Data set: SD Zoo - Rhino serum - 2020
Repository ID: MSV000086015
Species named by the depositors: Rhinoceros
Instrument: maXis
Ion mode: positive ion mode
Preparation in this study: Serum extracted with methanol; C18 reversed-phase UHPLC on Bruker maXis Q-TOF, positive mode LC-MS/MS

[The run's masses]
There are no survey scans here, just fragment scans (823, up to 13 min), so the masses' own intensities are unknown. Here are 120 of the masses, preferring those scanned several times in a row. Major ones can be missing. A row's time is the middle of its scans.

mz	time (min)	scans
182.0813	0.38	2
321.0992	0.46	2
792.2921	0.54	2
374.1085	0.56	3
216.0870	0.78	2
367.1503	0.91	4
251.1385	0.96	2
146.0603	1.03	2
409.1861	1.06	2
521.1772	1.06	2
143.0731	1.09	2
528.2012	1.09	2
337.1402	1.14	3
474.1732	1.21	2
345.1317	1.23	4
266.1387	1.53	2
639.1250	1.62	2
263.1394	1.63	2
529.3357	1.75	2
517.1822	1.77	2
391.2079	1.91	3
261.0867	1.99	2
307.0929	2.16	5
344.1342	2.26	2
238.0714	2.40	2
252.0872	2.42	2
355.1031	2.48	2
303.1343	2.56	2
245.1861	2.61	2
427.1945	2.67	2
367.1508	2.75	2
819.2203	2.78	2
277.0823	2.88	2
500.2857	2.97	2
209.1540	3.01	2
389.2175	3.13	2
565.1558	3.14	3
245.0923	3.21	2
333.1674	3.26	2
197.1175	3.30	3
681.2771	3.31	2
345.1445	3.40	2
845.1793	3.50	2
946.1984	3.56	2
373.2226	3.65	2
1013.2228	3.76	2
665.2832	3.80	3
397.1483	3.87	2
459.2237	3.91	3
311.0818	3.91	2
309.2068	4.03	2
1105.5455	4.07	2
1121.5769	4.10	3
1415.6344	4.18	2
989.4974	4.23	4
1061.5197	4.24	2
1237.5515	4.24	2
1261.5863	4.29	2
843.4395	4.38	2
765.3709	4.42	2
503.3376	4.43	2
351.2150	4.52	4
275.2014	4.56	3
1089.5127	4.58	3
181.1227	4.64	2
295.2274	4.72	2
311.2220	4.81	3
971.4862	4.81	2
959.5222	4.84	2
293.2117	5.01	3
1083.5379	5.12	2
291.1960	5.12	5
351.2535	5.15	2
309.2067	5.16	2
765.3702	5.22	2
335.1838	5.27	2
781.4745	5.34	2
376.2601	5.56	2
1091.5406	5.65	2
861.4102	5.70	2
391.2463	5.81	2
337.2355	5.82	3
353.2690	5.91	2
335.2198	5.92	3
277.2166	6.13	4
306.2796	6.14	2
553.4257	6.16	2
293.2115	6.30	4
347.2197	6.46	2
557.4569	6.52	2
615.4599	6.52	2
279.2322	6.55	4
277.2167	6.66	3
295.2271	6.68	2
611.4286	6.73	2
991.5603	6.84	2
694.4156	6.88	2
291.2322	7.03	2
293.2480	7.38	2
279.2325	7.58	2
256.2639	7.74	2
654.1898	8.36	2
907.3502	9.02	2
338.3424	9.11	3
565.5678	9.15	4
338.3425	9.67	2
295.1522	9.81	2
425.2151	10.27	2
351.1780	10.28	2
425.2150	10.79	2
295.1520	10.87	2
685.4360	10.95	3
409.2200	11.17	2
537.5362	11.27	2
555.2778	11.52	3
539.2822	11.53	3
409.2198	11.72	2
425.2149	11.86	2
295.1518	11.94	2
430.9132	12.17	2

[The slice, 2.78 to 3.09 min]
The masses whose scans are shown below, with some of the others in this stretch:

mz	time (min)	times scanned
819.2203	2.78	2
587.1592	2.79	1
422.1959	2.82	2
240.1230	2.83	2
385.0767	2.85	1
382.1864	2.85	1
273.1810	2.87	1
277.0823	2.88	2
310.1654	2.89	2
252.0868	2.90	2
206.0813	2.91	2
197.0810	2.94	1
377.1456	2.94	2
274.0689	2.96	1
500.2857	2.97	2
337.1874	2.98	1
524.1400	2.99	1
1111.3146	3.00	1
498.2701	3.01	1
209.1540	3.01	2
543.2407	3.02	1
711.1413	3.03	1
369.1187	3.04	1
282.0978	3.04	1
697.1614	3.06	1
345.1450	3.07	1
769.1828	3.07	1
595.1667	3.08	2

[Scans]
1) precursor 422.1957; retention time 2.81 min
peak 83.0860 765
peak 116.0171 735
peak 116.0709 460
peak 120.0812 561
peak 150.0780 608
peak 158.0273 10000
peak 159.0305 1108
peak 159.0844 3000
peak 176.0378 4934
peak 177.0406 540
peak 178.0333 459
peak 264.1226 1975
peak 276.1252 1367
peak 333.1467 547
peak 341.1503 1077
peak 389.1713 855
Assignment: Best ion formula, uncertain: C17H32N3O7S+.
Peak assignments:
- 83.0860 = C6H11+
- 116.0171 = C4H6NOS+
- 116.0709 = C5H10NO2+
- 120.0812 = C8H10N+
- 158.0273 = C6H8NO2S+
- 159.0844 = C8H15OS+
- 176.0378 = C6H10NO3S+
- 178.0333 = C9H8NOS+
- 276.1252 = C15H18NO4+

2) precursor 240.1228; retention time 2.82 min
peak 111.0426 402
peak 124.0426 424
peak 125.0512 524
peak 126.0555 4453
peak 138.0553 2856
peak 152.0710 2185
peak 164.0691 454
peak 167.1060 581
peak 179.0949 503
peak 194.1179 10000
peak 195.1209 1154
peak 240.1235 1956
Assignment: Likely formula C12H17NO4 ([M+H]+, ion C12H18NO4+). Likely class: Carboxylic acids and derivatives.
Candidates for C12H17NO4 [M+H]+, with the chance of each:
- Cc1c(O)c(=O)ccn1C(CC(C)C)C(=O)O 14%
- Cc1cc(O)cc(=O)n1C(CC(C)C)C(=O)O 10%
- CCC(C)C(C(=O)O)n1ccc(=O)c(O)c1C 4%
- none of these 72%
Peak assignments:
- 126.0555 = C6H8NO2+ loss of C6H10O2
- 138.0553 = C7H8NO2+ loss of C5H10O2
- 152.0710 = C8H10NO2+ loss of C4H8O2
- 194.1179 = C11H16NO2+ loss of CH2O2
- 240.1235 = precursor

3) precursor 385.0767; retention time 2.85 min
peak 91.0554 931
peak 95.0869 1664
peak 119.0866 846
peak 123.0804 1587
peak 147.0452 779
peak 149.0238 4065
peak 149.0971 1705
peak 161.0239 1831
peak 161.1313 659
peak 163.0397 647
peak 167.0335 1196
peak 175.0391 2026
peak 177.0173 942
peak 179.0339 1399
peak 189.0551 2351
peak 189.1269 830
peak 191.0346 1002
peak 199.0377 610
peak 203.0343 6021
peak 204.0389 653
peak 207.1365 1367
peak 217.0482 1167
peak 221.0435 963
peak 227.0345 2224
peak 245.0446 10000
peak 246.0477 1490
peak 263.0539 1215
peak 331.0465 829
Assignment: Best ion formula, uncertain: C16H17O11+.
Peak assignments:
- 91.0554 = C7H7+
- 95.0869 = C7H11+
- 119.0866 = C9H11+
- 123.0804 = C8H11O+
- 147.0452 = C9H7O2+
- 149.0238 = C8H5O3+
- 149.0971 = C10H13O+
- 161.0239 = C9H5O3+
- 163.0397 = C9H7O3+
- 175.0391 = C10H7O3+
- 179.0339 = C9H7O4+
- 189.0551 = C11H9O3+ loss of C5H8O8
- 191.0346 = C10H7O4+ loss of C6H10O7
- 203.0343 = C11H7O4+ loss of C5H10O7
- 227.0345 = C13H7O4+
- 245.0446 = C13H9O5+ loss of C3H8O6
- 331.0465 = C16H11O8+ loss of 3 H2O

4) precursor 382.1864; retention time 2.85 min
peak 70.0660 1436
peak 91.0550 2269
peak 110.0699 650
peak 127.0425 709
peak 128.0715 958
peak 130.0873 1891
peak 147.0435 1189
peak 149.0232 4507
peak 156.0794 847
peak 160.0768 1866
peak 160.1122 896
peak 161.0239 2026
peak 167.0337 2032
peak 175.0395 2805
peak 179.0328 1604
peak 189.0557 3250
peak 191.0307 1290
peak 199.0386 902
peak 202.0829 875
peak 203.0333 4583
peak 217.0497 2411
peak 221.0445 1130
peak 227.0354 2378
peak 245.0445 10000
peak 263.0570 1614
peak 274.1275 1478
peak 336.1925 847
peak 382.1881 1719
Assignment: Best ion formula, uncertain: C19H28NO7+.

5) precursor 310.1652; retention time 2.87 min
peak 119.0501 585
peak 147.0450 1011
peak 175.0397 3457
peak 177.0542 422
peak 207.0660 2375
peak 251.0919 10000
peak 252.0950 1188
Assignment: C16H24NO5, seen as [M]+. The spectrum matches Sinapine, COc1cc(C=CC(=O)OCC[N+](C)(C)C)cc(OC)c1O (MSI level 2). Belongs to Cinnamic acids and derivatives.
Peak assignments:
- 119.0501 = C8H7O+ loss of C8H17NO4
- 147.0450 = C9H7O2+ coumaroyl acylium
- 207.0660 = C11H11O4+ (piece *C(=O)C=Cc1cc(OC)c(O)c(OC)c1)
- 251.0919 = C13H15O5+ (piece *CCOC(=O)C=Cc1cc(OC)c(O)c(OC)c1)

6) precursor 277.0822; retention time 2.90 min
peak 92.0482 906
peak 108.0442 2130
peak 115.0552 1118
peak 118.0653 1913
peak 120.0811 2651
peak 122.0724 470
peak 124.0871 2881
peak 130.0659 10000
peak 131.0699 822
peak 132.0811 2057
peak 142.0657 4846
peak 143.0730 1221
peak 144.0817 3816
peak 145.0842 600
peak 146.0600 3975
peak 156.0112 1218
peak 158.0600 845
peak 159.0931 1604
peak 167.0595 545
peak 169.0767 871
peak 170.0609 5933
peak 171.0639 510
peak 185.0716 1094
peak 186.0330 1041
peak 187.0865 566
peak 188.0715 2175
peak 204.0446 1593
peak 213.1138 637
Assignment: Likely formula C13H12N2O5 ([M+H]+, ion C13H13N2O5+).
Candidates for C13H12N2O5 [M+H]+, with the chance of each:
- O=C(O)C(=O)NC(Cc1c[nH]c2ccccc12)C(=O)O (in silico) 20%
- none of these 80%
Peak assignments:
- 108.0442 = C6H6NO+ loss of C7H7NO4
- 115.0552 = C9H7+ loss of C4H6N2O5
- 118.0653 = C8H8N+ loss of C5H5NO5
- 120.0811 = C8H10N+ loss of C5H3NO5
- 130.0659 = C9H8N+ loss of C4H5NO5
- 132.0811 = C9H10N+ loss of C4H3NO5
- 142.0657 = C10H8N+ loss of C3H5NO5
- 143.0730 = C10H9N+•
- 144.0817 = C10H10N+ loss of C3H3NO5
- 146.0600 = C9H8NO+ loss of C4H5NO4
- 158.0600 = C10H8NO+ loss of C3H5NO4
- 159.0931 = C10H11N2+ loss of C3H2O5
- 169.0767 = C11H9N2+ loss of C2H4O5
- 170.0609 = C11H8NO+ loss of C2H5NO4
- 185.0716 = C11H9N2O+ loss of C2H4O4
- 187.0865 = C11H11N2O+ loss of C2H2O4
- 188.0715 = C11H10NO2+ loss of C2H3NO3

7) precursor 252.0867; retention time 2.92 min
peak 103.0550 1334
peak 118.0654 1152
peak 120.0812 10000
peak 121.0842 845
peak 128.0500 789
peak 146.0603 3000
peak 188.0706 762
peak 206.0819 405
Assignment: Tentatively n-carboxyacetyl-d-phenylalanine, O=C(O)CC(=O)NC(Cc1ccccc1)C(=O)O (C12H13NO5, [M+H]+).
Candidates for C12H13NO5 [M+H]+, with the chance of each:
- n-carboxyacetyl-d-phenylalanine, O=C(O)CC(=O)NC(Cc1ccccc1)C(=O)O 52%
- none of these 48%
Peak assignments:
- 103.0550 = C8H7+ loss of C4H7NO5
- 118.0654 = C8H8N+ loss of C4H6O5
- 120.0812 = C8H10N+ loss of C4H4O5
- 128.0500 = C9H6N+ loss of C3H8O5
- 146.0603 = C9H8NO+ loss of C3H6O4
- 188.0706 = C11H10NO2+ loss of CH2O2 + H2O
- 206.0819 = C11H12NO3+ loss of CH2O2

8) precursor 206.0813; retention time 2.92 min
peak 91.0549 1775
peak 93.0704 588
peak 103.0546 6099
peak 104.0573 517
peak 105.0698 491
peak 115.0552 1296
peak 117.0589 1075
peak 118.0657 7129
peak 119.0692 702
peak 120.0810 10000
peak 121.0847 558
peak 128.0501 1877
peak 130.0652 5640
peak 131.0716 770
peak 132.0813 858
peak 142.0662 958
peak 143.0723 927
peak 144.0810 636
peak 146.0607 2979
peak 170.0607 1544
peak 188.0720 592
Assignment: [M+H]+ of C11H11NO3, probably Indolelactic acid, O=C(O)C(O)Cc1c[nH]c2ccccc12. Likely class: Indoles and derivatives.
Candidates for C11H11NO3 [M+H]+, with the chance of each:
- Indolelactic acid, O=C(O)C(O)Cc1c[nH]c2ccccc12 82%
- none of these 18%
Peak assignments:
- 91.0549 = C7H7+ loss of C4H5NO3
- 93.0704 = C7H9+ loss of C4H3NO3
- 103.0546 = C8H7+ loss of C3H5NO3
- 105.0698 = C8H9+ loss of C3H3NO3
- 115.0552 = C9H7+ loss of C2H5NO3
- 118.0657 = C8H8N+ (piece *c1c[nH]c2ccccc12)
- 120.0810 = C8H10N+ loss of C3H2O3
- 128.0501 = C9H6N+ loss of C2H6O3
- 130.0652 = C9H8N+ indolylmethyl (quinolinium)
- 132.0813 = C9H10N+ (piece *Cc1c[nH]c2ccccc12)
- 142.0662 = C10H8N+ loss of CH2O2 + H2O
- 144.0810 = C10H10N+ loss of CH2O3
- 146.0607 = C9H8NO+ loss of C2H4O2
- 170.0607 = C11H8NO+ loss of 2 H2O
- 188.0720 = C11H10NO2+ loss of H2O

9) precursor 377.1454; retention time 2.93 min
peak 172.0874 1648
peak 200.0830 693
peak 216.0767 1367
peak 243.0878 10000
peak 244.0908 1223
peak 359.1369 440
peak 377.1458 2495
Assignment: Tentative: Riboflavin (C17H20N4O6, [M+H]+), Cc1cc2nc3c(=O)[nH]c(=O)nc-3n(CC(O)C(O)C(O)CO)c2cc1C, or a close isomer. Compound class: Organoheterocyclic compounds / Pteridines and derivatives.
Peak assignments:
- 172.0874 = C10H10N3+
- 200.0830 = C11H10N3O+ loss of C6H11NO5
- 359.1369 = C17H19N4O5+ loss of H2O
- 377.1458 = precursor

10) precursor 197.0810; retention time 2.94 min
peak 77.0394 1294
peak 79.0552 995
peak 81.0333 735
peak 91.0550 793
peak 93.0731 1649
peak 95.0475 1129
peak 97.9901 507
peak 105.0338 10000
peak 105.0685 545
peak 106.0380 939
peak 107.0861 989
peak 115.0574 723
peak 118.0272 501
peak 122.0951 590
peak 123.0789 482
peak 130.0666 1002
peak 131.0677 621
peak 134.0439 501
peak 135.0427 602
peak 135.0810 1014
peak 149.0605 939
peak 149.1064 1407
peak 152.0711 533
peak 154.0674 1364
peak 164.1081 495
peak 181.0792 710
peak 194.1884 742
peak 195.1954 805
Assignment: Likely formula C10H12O4 ([M+H]+, ion C10H13O4+).
Peak assignments:
- 77.0394 = C6H5+ loss of C4H8O4
- 79.0552 = C6H7+ loss of C4H6O4
- 81.0333 = C5H5O+ loss of C5H8O3
- 91.0550 = C7H7+ loss of C3H6O4
- 105.0338 = C7H5O+ loss of C3H8O3
- 107.0861 = C8H11+ loss of C2H2O4
- 135.0810 = C9H11O+ loss of CH2O3
- 149.0605 = C9H9O2+ loss of CH4O2

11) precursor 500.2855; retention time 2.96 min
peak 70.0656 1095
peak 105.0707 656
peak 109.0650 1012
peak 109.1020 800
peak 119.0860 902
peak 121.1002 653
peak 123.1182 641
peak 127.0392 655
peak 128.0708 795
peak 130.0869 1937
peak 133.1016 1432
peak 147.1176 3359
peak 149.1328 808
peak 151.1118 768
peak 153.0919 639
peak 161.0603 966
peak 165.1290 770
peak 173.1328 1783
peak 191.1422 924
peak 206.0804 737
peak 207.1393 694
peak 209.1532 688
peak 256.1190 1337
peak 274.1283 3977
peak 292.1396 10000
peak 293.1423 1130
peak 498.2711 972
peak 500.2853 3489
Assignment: Ion C24H37F3N5O3+; neutral C24H36F3N5O3, RDBE 8; structure open.
Peak assignments:
- 70.0656 = C4H8N+
- 109.0650 = C7H9O+
- 109.1020 = C8H13+
- 119.0860 = C9H11+
- 123.1182 = C9H15+
- 127.0392 = C6H7O3+
- 128.0708 = C6H10NO2+
- 130.0869 = C6H12NO2+
- 133.1016 = C10H13+
- 147.1176 = C11H15+
- 149.1328 = C11H17+
- 151.1118 = C10H15O+
- 161.0603 = C10H9O2+
- 173.1328 = C13H17+
- 256.1190 = C13H15F3N2+•
- 274.1283 = C11H15F3N5+
- 292.1396 = C11H17F3N5O+
- 500.2853 = precursor

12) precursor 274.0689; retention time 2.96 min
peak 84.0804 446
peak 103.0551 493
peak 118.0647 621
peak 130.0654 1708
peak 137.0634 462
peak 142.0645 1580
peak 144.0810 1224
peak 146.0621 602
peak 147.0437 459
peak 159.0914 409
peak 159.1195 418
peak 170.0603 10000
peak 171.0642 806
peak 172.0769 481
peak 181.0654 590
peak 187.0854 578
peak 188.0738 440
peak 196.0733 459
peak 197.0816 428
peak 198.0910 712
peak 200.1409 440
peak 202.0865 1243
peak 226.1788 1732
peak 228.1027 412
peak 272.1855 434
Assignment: Comes out with scan 7, and the two masses fit one molecule, C12H13NO5, as [M+H]+ there and [M+Na]+ here. The ion is then C12H13NNaO5+.
Peak assignments:
- 84.0804 = C5H10N+ loss of C7H3NaO5
- 103.0551 = C8H7+ loss of C4H6NNaO5
- 118.0647 = C8H8N+ loss of C4H5NaO5
- 130.0654 = C9H8N+ loss of C3H5NaO5
- 144.0810 = C10H10N+ loss of C2H3NaO5
- 147.0437 = C9H7O2+ loss of C3H6NNaO3
- 170.0603 = C11H8NO+
- 172.0769 = C11H10NO+ loss of CH3NaO4
- 196.0733 = C11H11NNaO+ loss of CH2O4
- 197.0816 = C10H13O4+ loss of C2NNaO

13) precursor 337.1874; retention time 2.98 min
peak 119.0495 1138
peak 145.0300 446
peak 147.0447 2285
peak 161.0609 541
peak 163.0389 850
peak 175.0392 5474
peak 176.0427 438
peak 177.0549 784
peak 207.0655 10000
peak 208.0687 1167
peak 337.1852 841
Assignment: Tentatively Sinapoylagmatine, COc1cc(C=CC(=O)NCCCCN=C(N)N)cc(OC)c1O (C16H24N4O4, [M+H]+). Likely class: Cinnamic acids and derivatives.
Candidates for C16H24N4O4 [M+H]+, with the chance of each:
- Sinapoylagmatine, COc1cc(C=CC(=O)NCCCCN=C(N)N)cc(OC)c1O 64%
- none of these 36%
Peak assignments:
- 119.0495 = C8H7O+
- 145.0300 = C9H5O2+ loss of C7H20N4O2
- 147.0447 = C9H7O2+ loss of C7H18N4O2
- 161.0609 = C10H9O2+ loss of C6H16N4O2
- 163.0389 = C9H7O3+ loss of C7H18N4O
- 175.0392 = C10H7O3+ loss of C6H18N4O
- 177.0549 = C10H9O3+ loss of C6H16N4O
- 207.0655 = C11H11O4+ loss of C5H14N4
- 337.1852 = precursor

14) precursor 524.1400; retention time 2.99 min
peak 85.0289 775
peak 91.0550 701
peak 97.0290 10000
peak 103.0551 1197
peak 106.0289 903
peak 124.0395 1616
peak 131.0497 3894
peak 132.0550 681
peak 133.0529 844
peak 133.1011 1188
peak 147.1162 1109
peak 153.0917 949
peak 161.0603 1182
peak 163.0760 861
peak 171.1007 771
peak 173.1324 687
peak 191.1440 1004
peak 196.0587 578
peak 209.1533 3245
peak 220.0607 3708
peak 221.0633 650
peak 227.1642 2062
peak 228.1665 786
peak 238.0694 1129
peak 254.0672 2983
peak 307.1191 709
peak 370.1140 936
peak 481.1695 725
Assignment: Best ion formula, uncertain: C23H26NO13+.
Peak assignments:
- 85.0289 = C4H5O2+
- 91.0550 = C7H7+
- 97.0290 = C5H5O2+
- 103.0551 = C8H7+
- 106.0289 = C6H4NO+
- 124.0395 = C6H6NO2+
- 131.0497 = C9H7O+
- 133.1011 = C10H13+
- 153.0917 = C9H13O2+
- 161.0603 = C10H9O2+
- 163.0760 = C10H11O2+
- 173.1324 = C13H17+
- 191.1440 = C13H19O+
- 220.0607 = C11H10NO4+
- 254.0672 = C11H12NO6+
- 307.1191 = C16H19O6+
- 370.1140 = C16H20NO9+ loss of C7H6O4

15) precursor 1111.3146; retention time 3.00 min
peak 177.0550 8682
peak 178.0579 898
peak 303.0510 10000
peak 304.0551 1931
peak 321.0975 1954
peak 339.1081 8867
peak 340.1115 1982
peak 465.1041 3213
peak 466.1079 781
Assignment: Likely formula C49H58O29 ([M+H]+, ion C49H59O29+). Likely class: Flavonoids.
Peak assignments:
- 177.0550 = C10H9O3+
- 303.0510 = C15H11O7+
- 321.0975 = C16H17O7+
- 339.1081 = C16H19O8+
- 465.1041 = C21H21O12+

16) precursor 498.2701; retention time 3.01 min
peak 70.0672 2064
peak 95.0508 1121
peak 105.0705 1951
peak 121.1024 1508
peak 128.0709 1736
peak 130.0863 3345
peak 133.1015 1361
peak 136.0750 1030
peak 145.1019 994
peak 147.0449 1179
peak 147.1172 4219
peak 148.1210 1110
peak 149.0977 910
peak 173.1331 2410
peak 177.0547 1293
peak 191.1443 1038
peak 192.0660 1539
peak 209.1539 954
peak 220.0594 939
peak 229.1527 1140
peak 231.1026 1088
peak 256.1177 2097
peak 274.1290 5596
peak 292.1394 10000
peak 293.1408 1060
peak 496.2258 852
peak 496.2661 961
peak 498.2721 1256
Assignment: Best ion formula, uncertain: C25H40NO9+.
Peak assignments:
- 105.0705 = C8H9+
- 121.1024 = C9H13+
- 128.0709 = C6H10NO2+
- 130.0863 = C6H12NO2+
- 133.1015 = C10H13+
- 145.1019 = C11H13+
- 147.0449 = C9H7O2+
- 147.1172 = C11H15+
- 149.0977 = C10H13O+
- 173.1331 = C13H17+
- 177.0547 = C10H9O3+
- 191.1443 = C13H19O+
- 192.0660 = C10H10NO3+
- 209.1539 = C13H21O2+
- 231.1026 = C14H15O3+
- 274.1290 = C12H20NO6+
- 292.1394 = C12H22NO7+

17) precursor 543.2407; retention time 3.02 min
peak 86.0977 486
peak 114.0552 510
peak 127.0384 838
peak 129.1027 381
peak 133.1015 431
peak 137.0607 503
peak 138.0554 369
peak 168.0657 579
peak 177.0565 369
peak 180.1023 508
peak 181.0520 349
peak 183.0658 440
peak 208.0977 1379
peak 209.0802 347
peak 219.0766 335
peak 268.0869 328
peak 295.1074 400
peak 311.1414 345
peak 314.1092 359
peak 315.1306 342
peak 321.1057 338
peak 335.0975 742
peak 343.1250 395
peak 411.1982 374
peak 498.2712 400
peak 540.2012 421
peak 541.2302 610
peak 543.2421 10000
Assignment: Neutral losses: C5H8O4 to 411.1982. Low-mass fragments fit 138.0554 C7H8NO2+, 137.0607 C8H9O2+, 133.1015 C10H13+, 129.1027 C6H13N2O+, 114.0552 C5H8NO2+.

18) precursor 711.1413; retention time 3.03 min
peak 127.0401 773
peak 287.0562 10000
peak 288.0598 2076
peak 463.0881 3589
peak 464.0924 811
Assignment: Likely formula C30H30O20 ([M+H]+, ion C30H31O20+). Likely class: Flavonoids.
Peak assignments:
- 127.0401 = C6H7O3+
- 287.0562 = C15H11O6+
- 463.0881 = C21H19O12+

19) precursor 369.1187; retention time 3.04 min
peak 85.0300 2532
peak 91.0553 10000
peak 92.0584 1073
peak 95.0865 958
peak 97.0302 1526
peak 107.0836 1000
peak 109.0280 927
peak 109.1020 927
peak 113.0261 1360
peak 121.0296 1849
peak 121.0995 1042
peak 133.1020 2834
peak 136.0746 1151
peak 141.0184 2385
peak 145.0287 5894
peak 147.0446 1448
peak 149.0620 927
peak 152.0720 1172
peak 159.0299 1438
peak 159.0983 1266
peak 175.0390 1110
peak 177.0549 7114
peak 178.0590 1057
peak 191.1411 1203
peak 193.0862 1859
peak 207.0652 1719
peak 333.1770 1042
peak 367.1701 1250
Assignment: [M+H]+ of C17H20O9; a weak lead is 3-O-Feruloylquinic acid, COc1cc(C=CC(=O)OC2CC(O)(C(=O)O)CC(O)C2O)ccc1O or something close to it.
Candidates for C17H20O9 [M+H]+, with the chance of each:
- 3-O-Feruloylquinic acid, COc1cc(C=CC(=O)OC2CC(O)(C(=O)O)CC(O)C2O)ccc1O 36%
- COc1ccc(C=CC(=O)OC2CC(O)(C(=O)O)CC(O)C2O)cc1O 8%
- COc1cc(C=CC(=O)OC2CC(O)(OC=O)CC(O)C2O)ccc1O 5%
- COc1cc(C=CC(=O)OC2C(O)CC(O)(OC=O)CC2O)ccc1O 3%
- none of these 48%
Peak assignments:
- 91.0553 = C7H7+
- 95.0865 = C7H11+
- 109.0280 = C6H5O2+
- 109.1020 = C8H13+
- 121.0296 = C7H5O2+
- 133.1020 = C10H13+
- 141.0184 = C6H5O4+
- 145.0287 = C9H5O2+
- 147.0446 = C9H7O2+
- 159.0299 = C6H7O5+
- 175.0390 = C10H7O3+ loss of C7H14O6
- 177.0549 = C10H9O3+ loss of C7H12O6
- 193.0862 = C11H13O3+ loss of C6H8O6
- 207.0652 = C11H11O4+ loss of C6H10O5

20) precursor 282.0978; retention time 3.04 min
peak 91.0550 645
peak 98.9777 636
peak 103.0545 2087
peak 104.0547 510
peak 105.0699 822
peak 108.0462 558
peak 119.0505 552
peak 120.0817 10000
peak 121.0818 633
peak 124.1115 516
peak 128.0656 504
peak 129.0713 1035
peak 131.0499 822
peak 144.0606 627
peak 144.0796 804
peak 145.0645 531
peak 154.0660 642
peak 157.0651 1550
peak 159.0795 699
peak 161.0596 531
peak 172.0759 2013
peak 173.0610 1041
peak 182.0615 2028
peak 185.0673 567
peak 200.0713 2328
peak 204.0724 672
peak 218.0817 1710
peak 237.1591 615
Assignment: Likely formula C13H15NO6 ([M+H]+, ion C13H16NO6+). Likely class: Carboxylic acids and derivatives.
Candidates for C13H15NO6 [M+H]+, with the chance of each:
- O=C(O)CC(O)C(=O)NC(Cc1ccccc1)C(=O)O (in silico) 13%
- O=C(CC(O)C(=O)O)NC(Cc1ccccc1)C(=O)O (in silico) 7%
- none of these 80%
Peak assignments:
- 91.0550 = C7H7+ loss of C6H9NO6
- 103.0545 = C8H7+ loss of C5H9NO6
- 105.0699 = C8H9+ loss of C5H7NO6
- 119.0505 = C8H7O+ loss of C5H9NO5
- 120.0817 = C8H10N+ loss of C5H6O6
- 129.0713 = C10H9+ loss of C3H7NO6
- 131.0499 = C9H7O+ loss of C4H9NO5
- 145.0645 = C10H9O+ loss of C3H7NO5
- 154.0660 = C11H8N+
- 157.0651 = C11H9O+ loss of C2H7NO5
- 161.0596 = C10H9O2+ loss of C3H7NO4
- 172.0759 = C11H10NO+ loss of C2H6O5
- 173.0610 = C11H9O2+ loss of C2H7NO4
- 182.0615 = C12H8NO+
- 200.0713 = C12H10NO2+
- 218.0817 = C12H12NO3+ loss of CH2O2 + H2O

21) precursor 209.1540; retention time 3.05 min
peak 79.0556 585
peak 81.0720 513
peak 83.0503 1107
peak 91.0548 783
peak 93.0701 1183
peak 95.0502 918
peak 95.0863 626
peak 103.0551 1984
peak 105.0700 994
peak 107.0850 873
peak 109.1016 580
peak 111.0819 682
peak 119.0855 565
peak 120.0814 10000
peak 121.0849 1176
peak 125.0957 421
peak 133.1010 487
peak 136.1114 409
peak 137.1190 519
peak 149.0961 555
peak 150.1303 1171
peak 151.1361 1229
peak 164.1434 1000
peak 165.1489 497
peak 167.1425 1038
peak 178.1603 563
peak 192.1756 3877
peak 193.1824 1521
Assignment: Low-mass fragments fit 164.1434 C11H18N+, 119.0855 C9H11+, 109.1016 C8H13+, 105.0700 C8H9+, 95.0863 C7H11+, 95.0502 C6H7O+, 93.0701 C7H9+, 91.0548 C7H7+.

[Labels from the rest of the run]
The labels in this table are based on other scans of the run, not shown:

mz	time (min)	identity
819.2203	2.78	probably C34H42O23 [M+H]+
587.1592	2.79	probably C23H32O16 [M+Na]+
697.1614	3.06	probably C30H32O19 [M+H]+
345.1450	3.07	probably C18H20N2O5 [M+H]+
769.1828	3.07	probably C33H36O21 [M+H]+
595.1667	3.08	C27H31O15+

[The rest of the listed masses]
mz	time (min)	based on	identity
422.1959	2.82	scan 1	tentatively C17H32N3O7S+
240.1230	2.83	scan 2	probably C12H17NO4 [M+H]+
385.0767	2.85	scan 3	tentatively C16H17O11+
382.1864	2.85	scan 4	tentatively C19H28NO7+
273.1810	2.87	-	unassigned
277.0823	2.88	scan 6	probably C13H12N2O5 [M+H]+
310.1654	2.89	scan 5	putatively Sinapine, C16H24NO5 [M]+
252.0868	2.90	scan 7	tentatively n-carboxyacetyl-d-phenylalanine, C12H13NO5 [M+H]+
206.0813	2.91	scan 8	likely Indolelactic acid, C11H11NO3 [M+H]+
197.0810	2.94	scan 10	probably C10H12O4 [M+H]+
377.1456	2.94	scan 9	tentatively Riboflavin or an isomer, C17H20N4O6 [M+H]+
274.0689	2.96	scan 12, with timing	probably [M+Na]+ of the molecule that gives 252.0868 (tentatively n-carboxyacetyl-d-phenylalanine)
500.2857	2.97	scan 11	C24H37F3N5O3+
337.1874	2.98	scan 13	tentatively Sinapoylagmatine, C16H24N4O4 [M+H]+
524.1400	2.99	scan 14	tentatively C23H26NO13+
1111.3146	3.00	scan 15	probably C49H58O29 [M+H]+
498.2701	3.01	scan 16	tentatively C25H40NO9+
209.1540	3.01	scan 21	unassigned
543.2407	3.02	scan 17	unassigned
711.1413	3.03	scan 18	probably C30H30O20 [M+H]+
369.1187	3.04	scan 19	tentatively 3-O-Feruloylquinic acid or an isomer, C17H20O9 [M+H]+
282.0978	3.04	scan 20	probably C13H15NO6 [M+H]+

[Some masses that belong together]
- At 2.90 min, 2 masses probably come from one molecule, tentatively n-carboxyacetyl-d-phenylalanine (C12H13NO5): 252.0868 [M+H]+ and 274.0689 [M+Na]+.